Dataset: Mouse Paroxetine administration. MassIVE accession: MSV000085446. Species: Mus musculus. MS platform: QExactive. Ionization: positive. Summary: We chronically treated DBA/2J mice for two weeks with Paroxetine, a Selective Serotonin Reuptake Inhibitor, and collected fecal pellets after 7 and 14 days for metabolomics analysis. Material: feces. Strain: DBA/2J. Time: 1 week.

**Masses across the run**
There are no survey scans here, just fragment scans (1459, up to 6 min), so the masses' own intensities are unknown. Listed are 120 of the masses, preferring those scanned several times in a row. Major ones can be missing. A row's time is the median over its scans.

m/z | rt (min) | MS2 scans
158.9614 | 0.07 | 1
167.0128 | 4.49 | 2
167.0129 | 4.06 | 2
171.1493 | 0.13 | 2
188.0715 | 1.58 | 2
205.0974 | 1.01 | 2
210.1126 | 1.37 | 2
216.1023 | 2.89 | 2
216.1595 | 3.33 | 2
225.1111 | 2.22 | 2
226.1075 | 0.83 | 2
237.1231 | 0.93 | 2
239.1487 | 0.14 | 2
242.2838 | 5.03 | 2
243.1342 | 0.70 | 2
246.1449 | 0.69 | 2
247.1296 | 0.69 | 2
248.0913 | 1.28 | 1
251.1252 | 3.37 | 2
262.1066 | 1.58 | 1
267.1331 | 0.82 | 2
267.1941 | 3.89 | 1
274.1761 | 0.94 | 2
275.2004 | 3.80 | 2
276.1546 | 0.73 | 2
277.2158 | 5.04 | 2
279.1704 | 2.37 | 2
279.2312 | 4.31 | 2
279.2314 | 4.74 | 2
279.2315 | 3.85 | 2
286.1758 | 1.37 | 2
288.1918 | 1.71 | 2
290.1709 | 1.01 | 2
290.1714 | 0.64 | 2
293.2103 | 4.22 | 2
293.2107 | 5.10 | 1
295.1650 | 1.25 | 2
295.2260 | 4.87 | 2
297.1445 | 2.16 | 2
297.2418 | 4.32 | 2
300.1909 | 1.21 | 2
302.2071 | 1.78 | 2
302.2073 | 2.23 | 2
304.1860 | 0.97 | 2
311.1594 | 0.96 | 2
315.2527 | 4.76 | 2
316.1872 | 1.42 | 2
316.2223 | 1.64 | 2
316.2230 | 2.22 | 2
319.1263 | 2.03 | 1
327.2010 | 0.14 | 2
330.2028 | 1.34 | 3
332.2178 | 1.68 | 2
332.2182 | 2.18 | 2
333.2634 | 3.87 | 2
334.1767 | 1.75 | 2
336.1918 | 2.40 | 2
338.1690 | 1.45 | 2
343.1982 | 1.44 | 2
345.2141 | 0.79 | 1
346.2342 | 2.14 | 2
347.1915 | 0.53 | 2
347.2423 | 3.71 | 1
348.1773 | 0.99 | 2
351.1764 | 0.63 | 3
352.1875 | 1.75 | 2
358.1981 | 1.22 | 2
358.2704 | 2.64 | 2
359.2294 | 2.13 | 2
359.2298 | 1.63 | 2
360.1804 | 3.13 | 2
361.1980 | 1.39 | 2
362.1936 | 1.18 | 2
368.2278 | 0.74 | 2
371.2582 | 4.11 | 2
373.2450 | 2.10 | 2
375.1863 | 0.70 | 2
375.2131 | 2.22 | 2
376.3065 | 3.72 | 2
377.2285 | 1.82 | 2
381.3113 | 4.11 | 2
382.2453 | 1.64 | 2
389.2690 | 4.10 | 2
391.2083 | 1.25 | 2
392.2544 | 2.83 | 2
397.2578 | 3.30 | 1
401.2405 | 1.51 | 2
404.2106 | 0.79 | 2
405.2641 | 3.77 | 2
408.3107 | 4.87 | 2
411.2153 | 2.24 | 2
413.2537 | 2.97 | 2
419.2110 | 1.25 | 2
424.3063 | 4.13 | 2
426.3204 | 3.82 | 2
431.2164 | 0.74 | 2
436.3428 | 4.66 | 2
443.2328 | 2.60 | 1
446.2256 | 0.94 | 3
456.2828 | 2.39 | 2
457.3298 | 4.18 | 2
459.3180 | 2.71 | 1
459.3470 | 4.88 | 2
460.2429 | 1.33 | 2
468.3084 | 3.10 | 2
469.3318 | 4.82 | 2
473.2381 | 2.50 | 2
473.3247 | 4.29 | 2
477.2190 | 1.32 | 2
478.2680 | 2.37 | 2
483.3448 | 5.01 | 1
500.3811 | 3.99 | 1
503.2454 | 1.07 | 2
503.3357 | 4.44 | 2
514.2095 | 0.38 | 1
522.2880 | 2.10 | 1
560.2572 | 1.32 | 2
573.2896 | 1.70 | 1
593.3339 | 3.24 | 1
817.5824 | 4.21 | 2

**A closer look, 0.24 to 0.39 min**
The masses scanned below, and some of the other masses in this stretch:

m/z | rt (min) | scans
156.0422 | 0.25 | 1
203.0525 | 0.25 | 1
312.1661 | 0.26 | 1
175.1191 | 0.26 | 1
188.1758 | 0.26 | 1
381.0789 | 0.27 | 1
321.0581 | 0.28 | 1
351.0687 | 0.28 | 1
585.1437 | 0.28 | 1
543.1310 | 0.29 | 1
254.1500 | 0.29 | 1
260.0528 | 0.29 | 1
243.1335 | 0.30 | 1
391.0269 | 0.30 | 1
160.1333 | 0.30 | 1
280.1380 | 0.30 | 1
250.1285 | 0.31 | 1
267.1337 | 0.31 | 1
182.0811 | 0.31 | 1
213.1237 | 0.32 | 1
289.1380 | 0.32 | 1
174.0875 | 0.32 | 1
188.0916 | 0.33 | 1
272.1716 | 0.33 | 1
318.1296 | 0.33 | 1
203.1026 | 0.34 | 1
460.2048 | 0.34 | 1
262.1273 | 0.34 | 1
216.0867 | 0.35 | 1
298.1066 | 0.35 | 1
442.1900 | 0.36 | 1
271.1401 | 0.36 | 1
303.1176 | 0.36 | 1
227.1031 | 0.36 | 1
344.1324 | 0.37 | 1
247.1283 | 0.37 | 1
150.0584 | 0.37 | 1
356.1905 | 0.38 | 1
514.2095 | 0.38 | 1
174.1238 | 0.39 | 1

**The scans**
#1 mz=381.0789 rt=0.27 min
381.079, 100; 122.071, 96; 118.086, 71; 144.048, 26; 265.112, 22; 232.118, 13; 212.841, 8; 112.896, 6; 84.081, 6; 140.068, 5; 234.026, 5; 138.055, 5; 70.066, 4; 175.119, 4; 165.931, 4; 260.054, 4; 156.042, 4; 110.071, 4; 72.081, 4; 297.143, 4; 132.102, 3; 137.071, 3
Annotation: Fragments with one fitting formula: 118.086 C5H12NO2+, 84.081 C5H10N+. No formula scored well. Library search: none.

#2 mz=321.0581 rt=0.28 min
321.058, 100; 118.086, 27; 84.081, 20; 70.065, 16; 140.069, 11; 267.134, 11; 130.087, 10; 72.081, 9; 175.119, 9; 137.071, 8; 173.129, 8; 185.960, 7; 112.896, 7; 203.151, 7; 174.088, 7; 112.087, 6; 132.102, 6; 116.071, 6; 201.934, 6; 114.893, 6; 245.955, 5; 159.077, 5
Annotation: Fragments with one fitting formula: 130.087 C6H12NO2+, 118.086 C5H12NO2+, 84.081 C5H10N+, 72.081 C4H10N+, 70.065 C4H8N+. No formula scored well. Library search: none.

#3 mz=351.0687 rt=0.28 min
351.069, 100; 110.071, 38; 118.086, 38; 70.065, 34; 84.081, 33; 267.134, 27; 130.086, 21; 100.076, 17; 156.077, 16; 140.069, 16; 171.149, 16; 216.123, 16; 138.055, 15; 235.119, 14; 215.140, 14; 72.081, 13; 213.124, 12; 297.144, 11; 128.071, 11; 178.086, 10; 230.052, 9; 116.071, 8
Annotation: Fragments with one fitting formula: 118.086 C5H12NO2+, 100.076 C5H10NO+, 84.081 C5H10N+, 72.081 C4H10N+, 70.065 C4H8N+. No formula scored well. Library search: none.

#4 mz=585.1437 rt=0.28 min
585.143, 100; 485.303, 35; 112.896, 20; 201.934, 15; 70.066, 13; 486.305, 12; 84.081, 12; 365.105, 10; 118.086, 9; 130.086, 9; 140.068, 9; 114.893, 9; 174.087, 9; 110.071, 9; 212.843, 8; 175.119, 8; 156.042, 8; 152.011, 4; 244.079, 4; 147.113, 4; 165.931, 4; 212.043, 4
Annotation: Fragments with one fitting formula: 174.087 C6H12N3O3+, 118.086 C5H12NO2+, 110.071 C5H8N3+, 84.081 C5H10N+, 70.066 C4H8N+. No formula scored well. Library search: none.

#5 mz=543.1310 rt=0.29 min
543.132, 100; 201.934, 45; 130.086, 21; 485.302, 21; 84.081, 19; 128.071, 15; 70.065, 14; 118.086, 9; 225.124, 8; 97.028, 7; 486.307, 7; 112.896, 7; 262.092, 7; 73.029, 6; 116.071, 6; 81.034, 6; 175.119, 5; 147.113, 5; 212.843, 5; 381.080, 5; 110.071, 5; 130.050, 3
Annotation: Neutral losses: C6H10O5 to 381.080. Fragments with one fitting formula: 128.071 C6H10NO2+, 118.086 C5H12NO2+, 84.081 C5H10N+, 73.029 C3H5O2+, 70.065 C4H8N+. No formula scored well. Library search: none.

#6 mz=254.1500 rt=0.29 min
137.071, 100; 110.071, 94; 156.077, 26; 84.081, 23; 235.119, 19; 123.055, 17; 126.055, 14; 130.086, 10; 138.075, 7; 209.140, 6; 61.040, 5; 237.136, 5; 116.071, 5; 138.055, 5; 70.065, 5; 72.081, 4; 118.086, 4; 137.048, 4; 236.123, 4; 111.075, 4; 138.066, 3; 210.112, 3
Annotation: Fragments: 156.077 C6H10N3O2+, 137.071 C7H9N2O+, 126.055 C6H8NO2+, 123.055 C6H7N2O+, 110.071 C5H8N3+, 84.081 C5H10N+. Ion C12H20N3O3+, likely [M+H]+ of C12H19N3O3; structure open. (p = 0.91)

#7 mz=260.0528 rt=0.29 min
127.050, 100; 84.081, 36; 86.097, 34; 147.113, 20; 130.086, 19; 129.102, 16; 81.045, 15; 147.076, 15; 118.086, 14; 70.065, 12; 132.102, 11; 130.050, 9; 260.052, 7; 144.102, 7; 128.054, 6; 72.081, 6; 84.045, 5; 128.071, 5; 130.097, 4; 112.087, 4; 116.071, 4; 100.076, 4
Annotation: Best ion formula, uncertain: C8H15KNO6+. This ion alone may not settle the call. Much of the strong signal is not assigned to this ion.

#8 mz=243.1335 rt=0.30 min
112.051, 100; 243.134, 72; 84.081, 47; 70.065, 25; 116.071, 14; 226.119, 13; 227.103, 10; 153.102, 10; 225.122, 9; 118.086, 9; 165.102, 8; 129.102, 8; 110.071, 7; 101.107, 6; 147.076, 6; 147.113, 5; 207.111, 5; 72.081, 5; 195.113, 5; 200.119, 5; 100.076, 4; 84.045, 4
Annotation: The ion is C11H19N2O4+. This ion alone may not settle the call.

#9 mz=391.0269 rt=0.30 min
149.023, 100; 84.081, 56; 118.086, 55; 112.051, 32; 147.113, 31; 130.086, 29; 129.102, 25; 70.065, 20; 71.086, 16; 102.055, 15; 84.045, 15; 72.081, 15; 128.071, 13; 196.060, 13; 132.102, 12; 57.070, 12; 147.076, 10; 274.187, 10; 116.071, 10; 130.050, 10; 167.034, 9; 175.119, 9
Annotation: Fragments with one fitting formula: 147.113 C6H15N2O2+, 118.086 C5H12NO2+, 84.081 C5H10N+, 71.086 C5H11+, 70.065 C4H8N+. Candidate ion formulas, none certain: C13H15N2O8S2+, score 0.32. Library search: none.

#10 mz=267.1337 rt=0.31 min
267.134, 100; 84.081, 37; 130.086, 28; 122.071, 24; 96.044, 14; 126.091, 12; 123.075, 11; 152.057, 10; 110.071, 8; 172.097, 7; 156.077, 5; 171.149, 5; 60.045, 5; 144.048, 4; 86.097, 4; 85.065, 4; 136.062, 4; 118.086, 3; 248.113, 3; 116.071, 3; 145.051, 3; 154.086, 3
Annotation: Fragments: 130.086 C6H12NO2+, 84.081 C5H10N+. Best ion formula, uncertain: C13H19N2O4+. (p = 0.83).
Candidates for C13H19N2O4 [M]+, with the chance of each:
  CC(=O)NC(CCCC[n+]1cccc(O)c1)C(=O)O (in silico) 22%
  something else 78%

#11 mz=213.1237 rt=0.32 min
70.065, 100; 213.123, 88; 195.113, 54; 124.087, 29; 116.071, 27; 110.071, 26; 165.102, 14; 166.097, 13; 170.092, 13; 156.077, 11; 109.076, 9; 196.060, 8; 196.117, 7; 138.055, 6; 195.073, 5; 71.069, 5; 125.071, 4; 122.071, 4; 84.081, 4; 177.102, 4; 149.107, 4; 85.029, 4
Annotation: Neutral losses: H2O to 195.113. Assigned ions: 195.113 C10H15N2O2+, 165.102 C9H13N2O+, 138.055 C7H8NO2+, 116.071 C5H10NO2+, 109.076 C6H9N2+, 70.065 C4H8N+. Ion C10H17N2O3+, likely [M+H]+ of C10H16N2O3; structure open. (p = 0.79). Likely class: Carboxylic acids and derivatives.
Candidates for C10H16N2O3 [M+H]+, with the chance of each:
  Pro-Pro, O=C(O)C1CCCN1C(=O)C1CCCN1 15%
  something else 85%

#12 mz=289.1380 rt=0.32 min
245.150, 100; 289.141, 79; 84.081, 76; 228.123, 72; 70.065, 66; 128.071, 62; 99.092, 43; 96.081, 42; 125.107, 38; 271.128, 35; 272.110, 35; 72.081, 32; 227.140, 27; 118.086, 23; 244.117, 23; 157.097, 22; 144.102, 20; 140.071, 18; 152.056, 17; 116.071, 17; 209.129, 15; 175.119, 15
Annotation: Assigned ions: 245.150 C11H21N2O4+, 228.123 C11H18NO4+, 128.071 C6H10NO2+, 99.092 C5H11N2+, 84.081 C5H10N+, 70.065 C4H8N+. Best ion formula, uncertain: C12H21N2O6+. (p = 0.63)

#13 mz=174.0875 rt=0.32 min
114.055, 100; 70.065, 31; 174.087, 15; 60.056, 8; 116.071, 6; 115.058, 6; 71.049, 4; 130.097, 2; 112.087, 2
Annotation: Assigned product ions: 116.071 C5H10NO2+, 114.055 C5H8NO2+, 71.049 C4H7O+, 70.065 C4H8N+. Tentatively 2-oxoarginine, N=C(N)NCCCC(=O)C(=O)O (C6H11N3O3, [M+H]+). (p = 0.70). Likely class: Carboxylic acids and derivatives.
Candidates for C6H11N3O3 [M+H]+, with the chance of each:
  2-oxoarginine, N=C(N)NCCCC(=O)C(=O)O 70%
  something else 30%

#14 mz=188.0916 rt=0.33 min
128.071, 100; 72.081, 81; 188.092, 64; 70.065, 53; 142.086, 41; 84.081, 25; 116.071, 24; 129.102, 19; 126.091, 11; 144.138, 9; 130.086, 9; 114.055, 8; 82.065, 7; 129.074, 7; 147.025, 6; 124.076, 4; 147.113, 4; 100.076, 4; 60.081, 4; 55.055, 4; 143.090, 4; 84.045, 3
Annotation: Assigned ions: 142.086 C7H12NO2+, 128.071 C6H10NO2+, 72.081 C4H10N+, 70.065 C4H8N+. Ion C8H14NO4+, likely [M+H]+ of C8H13NO4; structure open. (p = 0.92)

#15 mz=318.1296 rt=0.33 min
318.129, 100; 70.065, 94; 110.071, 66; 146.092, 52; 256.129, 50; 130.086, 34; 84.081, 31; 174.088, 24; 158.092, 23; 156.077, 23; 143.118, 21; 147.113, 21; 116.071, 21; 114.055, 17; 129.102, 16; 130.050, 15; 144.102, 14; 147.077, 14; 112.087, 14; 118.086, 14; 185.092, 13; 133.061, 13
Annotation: Fragment formulas: 256.129 C11H18N3O4+, 146.092 C5H12N3O2+, 110.071 C5H8N3+, 70.065 C4H8N+. Best ion formula, uncertain: C12H20N3O7+. (p = 0.57)

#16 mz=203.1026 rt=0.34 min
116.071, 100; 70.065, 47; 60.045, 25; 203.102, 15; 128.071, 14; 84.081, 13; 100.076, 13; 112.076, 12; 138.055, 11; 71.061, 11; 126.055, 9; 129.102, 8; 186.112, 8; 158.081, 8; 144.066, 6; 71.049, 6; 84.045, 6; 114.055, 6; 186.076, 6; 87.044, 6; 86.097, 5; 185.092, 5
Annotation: Neutral losses: C2H5NO2 to 128.071, C5H8O4 to 71.061. Assigned product ions: 128.071 C6H10NO2+, 116.071 C5H10NO2+, 100.076 C5H10NO+, 84.081 C5H10N+, 70.065 C4H8N+, 60.045 C2H6NO+. [M+H]+ of C8H14N2O4; a weak lead is Ser-Pro, NC(CO)C(=O)N1CCCC1C(=O)O or something close to it. (p = 0.64)

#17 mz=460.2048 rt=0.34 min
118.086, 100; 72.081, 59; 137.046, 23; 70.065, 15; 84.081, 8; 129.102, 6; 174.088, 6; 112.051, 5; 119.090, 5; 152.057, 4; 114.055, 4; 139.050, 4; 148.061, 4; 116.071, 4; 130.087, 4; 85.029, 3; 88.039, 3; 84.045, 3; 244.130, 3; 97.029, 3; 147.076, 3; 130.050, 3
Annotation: Fragments with one fitting formula: 118.086 C5H12NO2+, 84.081 C5H10N+, 72.081 C4H10N+, 70.065 C4H8N+. No formula scored well. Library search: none.

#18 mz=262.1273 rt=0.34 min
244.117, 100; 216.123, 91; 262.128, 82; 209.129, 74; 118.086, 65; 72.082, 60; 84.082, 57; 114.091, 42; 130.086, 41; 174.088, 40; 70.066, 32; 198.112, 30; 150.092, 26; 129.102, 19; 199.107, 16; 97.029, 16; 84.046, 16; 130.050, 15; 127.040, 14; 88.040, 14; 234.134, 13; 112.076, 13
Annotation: Neutral losses: H2O to 244.117, CH2O2 to 216.123, CH2O2 + H2O to 198.112, C5H8O4 to 130.086. The ion is C11H20NO6+. (p = 0.94). Likely class: Carboxylic acids and derivatives. A better scan would help confirm this.
Candidates for C11H21NO7 [M+H-H2O]+, with the chance of each:
  CC(C)C(NCC(=O)C(O)C(O)C(O)CO)C(=O)O 5%
  Fructosyl valine, CC(C)C(NC1(CO)OC(CO)C(O)C1O)C(=O)O 4%
  N-(1-Deoxy-1-fructosyl)valine, CC(C)C(NCC1(O)OC(CO)C(O)C1O)C(=O)O 4%
  something else 87%

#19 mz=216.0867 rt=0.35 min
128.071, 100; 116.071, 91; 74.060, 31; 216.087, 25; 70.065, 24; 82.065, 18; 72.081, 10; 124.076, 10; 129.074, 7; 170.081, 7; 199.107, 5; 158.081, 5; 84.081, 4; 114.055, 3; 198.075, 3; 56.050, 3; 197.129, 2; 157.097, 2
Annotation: Ion C9H14NO5+, likely [M+H]+ of C9H13NO5; structure open. (p = 0.91).
Candidates for C9H13NO5 [M+H]+, with the chance of each:
  O=C(O)C(=O)CCN1CCCC1C(=O)O (in silico) 18%
  Succinyl-L-proline, O=C(O)CCC(=O)N1CCCC1C(=O)O 7%
  something else 75%

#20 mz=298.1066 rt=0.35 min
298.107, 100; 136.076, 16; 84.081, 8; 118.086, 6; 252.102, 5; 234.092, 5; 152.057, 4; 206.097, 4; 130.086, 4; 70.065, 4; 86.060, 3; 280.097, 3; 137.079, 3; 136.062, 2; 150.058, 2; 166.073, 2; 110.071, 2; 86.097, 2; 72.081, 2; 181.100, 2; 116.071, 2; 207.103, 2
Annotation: Neutral losses: H2O to 280.097, CH2O2 to 252.102, CH2O2 + H2O to 234.092. Best ion formula, uncertain: C17H16NO4+. (p = 0.56)

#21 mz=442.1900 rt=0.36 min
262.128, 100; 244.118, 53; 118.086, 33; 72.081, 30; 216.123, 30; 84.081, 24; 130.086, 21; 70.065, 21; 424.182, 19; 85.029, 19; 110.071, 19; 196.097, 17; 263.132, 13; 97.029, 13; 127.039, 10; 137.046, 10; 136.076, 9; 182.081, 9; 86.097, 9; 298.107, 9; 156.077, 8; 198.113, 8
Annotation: Peaks explained: 262.128 C11H20NO6+, 244.118 C11H18NO5+, 118.086 C5H12NO2+. Ion C17H32NO12+, likely [M+H]+ of C17H31NO12; structure open. (p = 0.94)

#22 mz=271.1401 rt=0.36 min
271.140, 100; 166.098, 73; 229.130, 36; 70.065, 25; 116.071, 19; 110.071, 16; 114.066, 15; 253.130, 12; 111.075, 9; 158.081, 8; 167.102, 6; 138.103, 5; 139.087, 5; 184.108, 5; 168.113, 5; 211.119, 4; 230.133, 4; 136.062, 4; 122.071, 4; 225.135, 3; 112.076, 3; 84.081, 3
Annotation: Assigned product ions: 229.130 C9H17N4O3+, 166.098 C8H12N3O+, 116.071 C5H10NO2+, 114.066 C4H8N3O+, 110.071 C5H8N3+, 70.065 C4H8N+. Ion C11H19N4O4+, likely [M+H]+ of C11H18N4O4; structure open. (p = 0.96). Likely class: Carboxylic acids and derivatives.
Candidates for C11H18N4O4 [M+H]+, with the chance of each:
  CC(=O)NC(CCCN=C1NC(=O)C(C)N1)C(=O)O (in silico) 20%
  something else 80%

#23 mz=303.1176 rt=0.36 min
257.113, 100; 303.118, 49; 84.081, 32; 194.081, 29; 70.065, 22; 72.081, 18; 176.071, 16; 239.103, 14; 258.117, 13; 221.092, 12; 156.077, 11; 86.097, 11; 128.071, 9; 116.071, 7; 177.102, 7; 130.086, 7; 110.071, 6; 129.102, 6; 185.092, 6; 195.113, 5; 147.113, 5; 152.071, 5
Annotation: Neutral losses: CH2O2 to 257.113, CH2O2 + H2O to 239.103. Assigned product ions: 257.113 C11H17N2O5+, 194.081 C10H12NO3+, 84.081 C5H10N+, 70.065 C4H8N+. Ion C12H19N2O7+, likely [M+H]+ of C12H18N2O7; structure open. (p = 0.85) Likely class: Carboxylic acids and derivatives.

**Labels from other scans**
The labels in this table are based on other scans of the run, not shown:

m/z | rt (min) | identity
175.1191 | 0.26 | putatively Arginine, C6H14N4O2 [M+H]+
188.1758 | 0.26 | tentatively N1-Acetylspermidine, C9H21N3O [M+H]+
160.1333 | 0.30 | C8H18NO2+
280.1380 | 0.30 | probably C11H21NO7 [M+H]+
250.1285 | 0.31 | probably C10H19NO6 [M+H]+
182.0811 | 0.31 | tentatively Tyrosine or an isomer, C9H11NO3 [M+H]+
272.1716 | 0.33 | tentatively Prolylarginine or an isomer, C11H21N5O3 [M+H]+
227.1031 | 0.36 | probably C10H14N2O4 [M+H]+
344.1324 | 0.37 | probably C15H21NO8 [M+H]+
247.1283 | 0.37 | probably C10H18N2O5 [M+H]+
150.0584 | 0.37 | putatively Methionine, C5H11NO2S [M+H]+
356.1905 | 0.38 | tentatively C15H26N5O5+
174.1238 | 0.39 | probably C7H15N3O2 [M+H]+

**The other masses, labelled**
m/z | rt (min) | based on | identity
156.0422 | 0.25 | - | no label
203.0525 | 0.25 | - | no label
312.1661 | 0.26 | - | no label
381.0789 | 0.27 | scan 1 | no label
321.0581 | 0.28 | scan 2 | no label
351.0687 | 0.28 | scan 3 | no label
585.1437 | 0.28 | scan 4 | no label
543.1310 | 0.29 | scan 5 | no label
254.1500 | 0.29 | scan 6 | probably C12H19N3O3 [M+H]+
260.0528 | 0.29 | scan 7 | tentatively C8H15KNO6+ (the spectrum may be mixed)
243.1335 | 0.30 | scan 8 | probably C11H19N2O4+
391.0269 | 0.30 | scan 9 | no label
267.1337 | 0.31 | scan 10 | tentatively C13H19N2O4+
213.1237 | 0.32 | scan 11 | probably C10H16N2O3 [M+H]+
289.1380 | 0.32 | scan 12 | tentatively C12H21N2O6+
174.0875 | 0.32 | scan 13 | tentatively 2-oxoarginine, C6H11N3O3 [M+H]+
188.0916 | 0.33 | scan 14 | probably C8H13NO4 [M+H]+
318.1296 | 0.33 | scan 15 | tentatively C12H20N3O7+
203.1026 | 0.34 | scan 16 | tentatively Ser-Pro or an isomer, C8H14N2O4 [M+H]+
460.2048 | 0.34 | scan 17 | no label
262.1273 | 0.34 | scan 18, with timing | probably [M+H-H2O]+ of the molecule that gives 280.1380 (C11H21NO7)
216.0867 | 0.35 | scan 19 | probably C9H13NO5 [M+H]+
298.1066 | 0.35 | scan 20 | tentatively C17H16NO4+
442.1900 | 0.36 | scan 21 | probably C17H31NO12 [M+H]+
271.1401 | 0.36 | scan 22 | probably C11H18N4O4 [M+H]+
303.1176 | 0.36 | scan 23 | probably C12H18N2O7 [M+H]+
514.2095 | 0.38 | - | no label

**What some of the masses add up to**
- At 0.30 min, 2 masses probably come from one molecule, C11H21NO7: 280.1380 [M+H]+ and 262.1273 [M+H-H2O]+.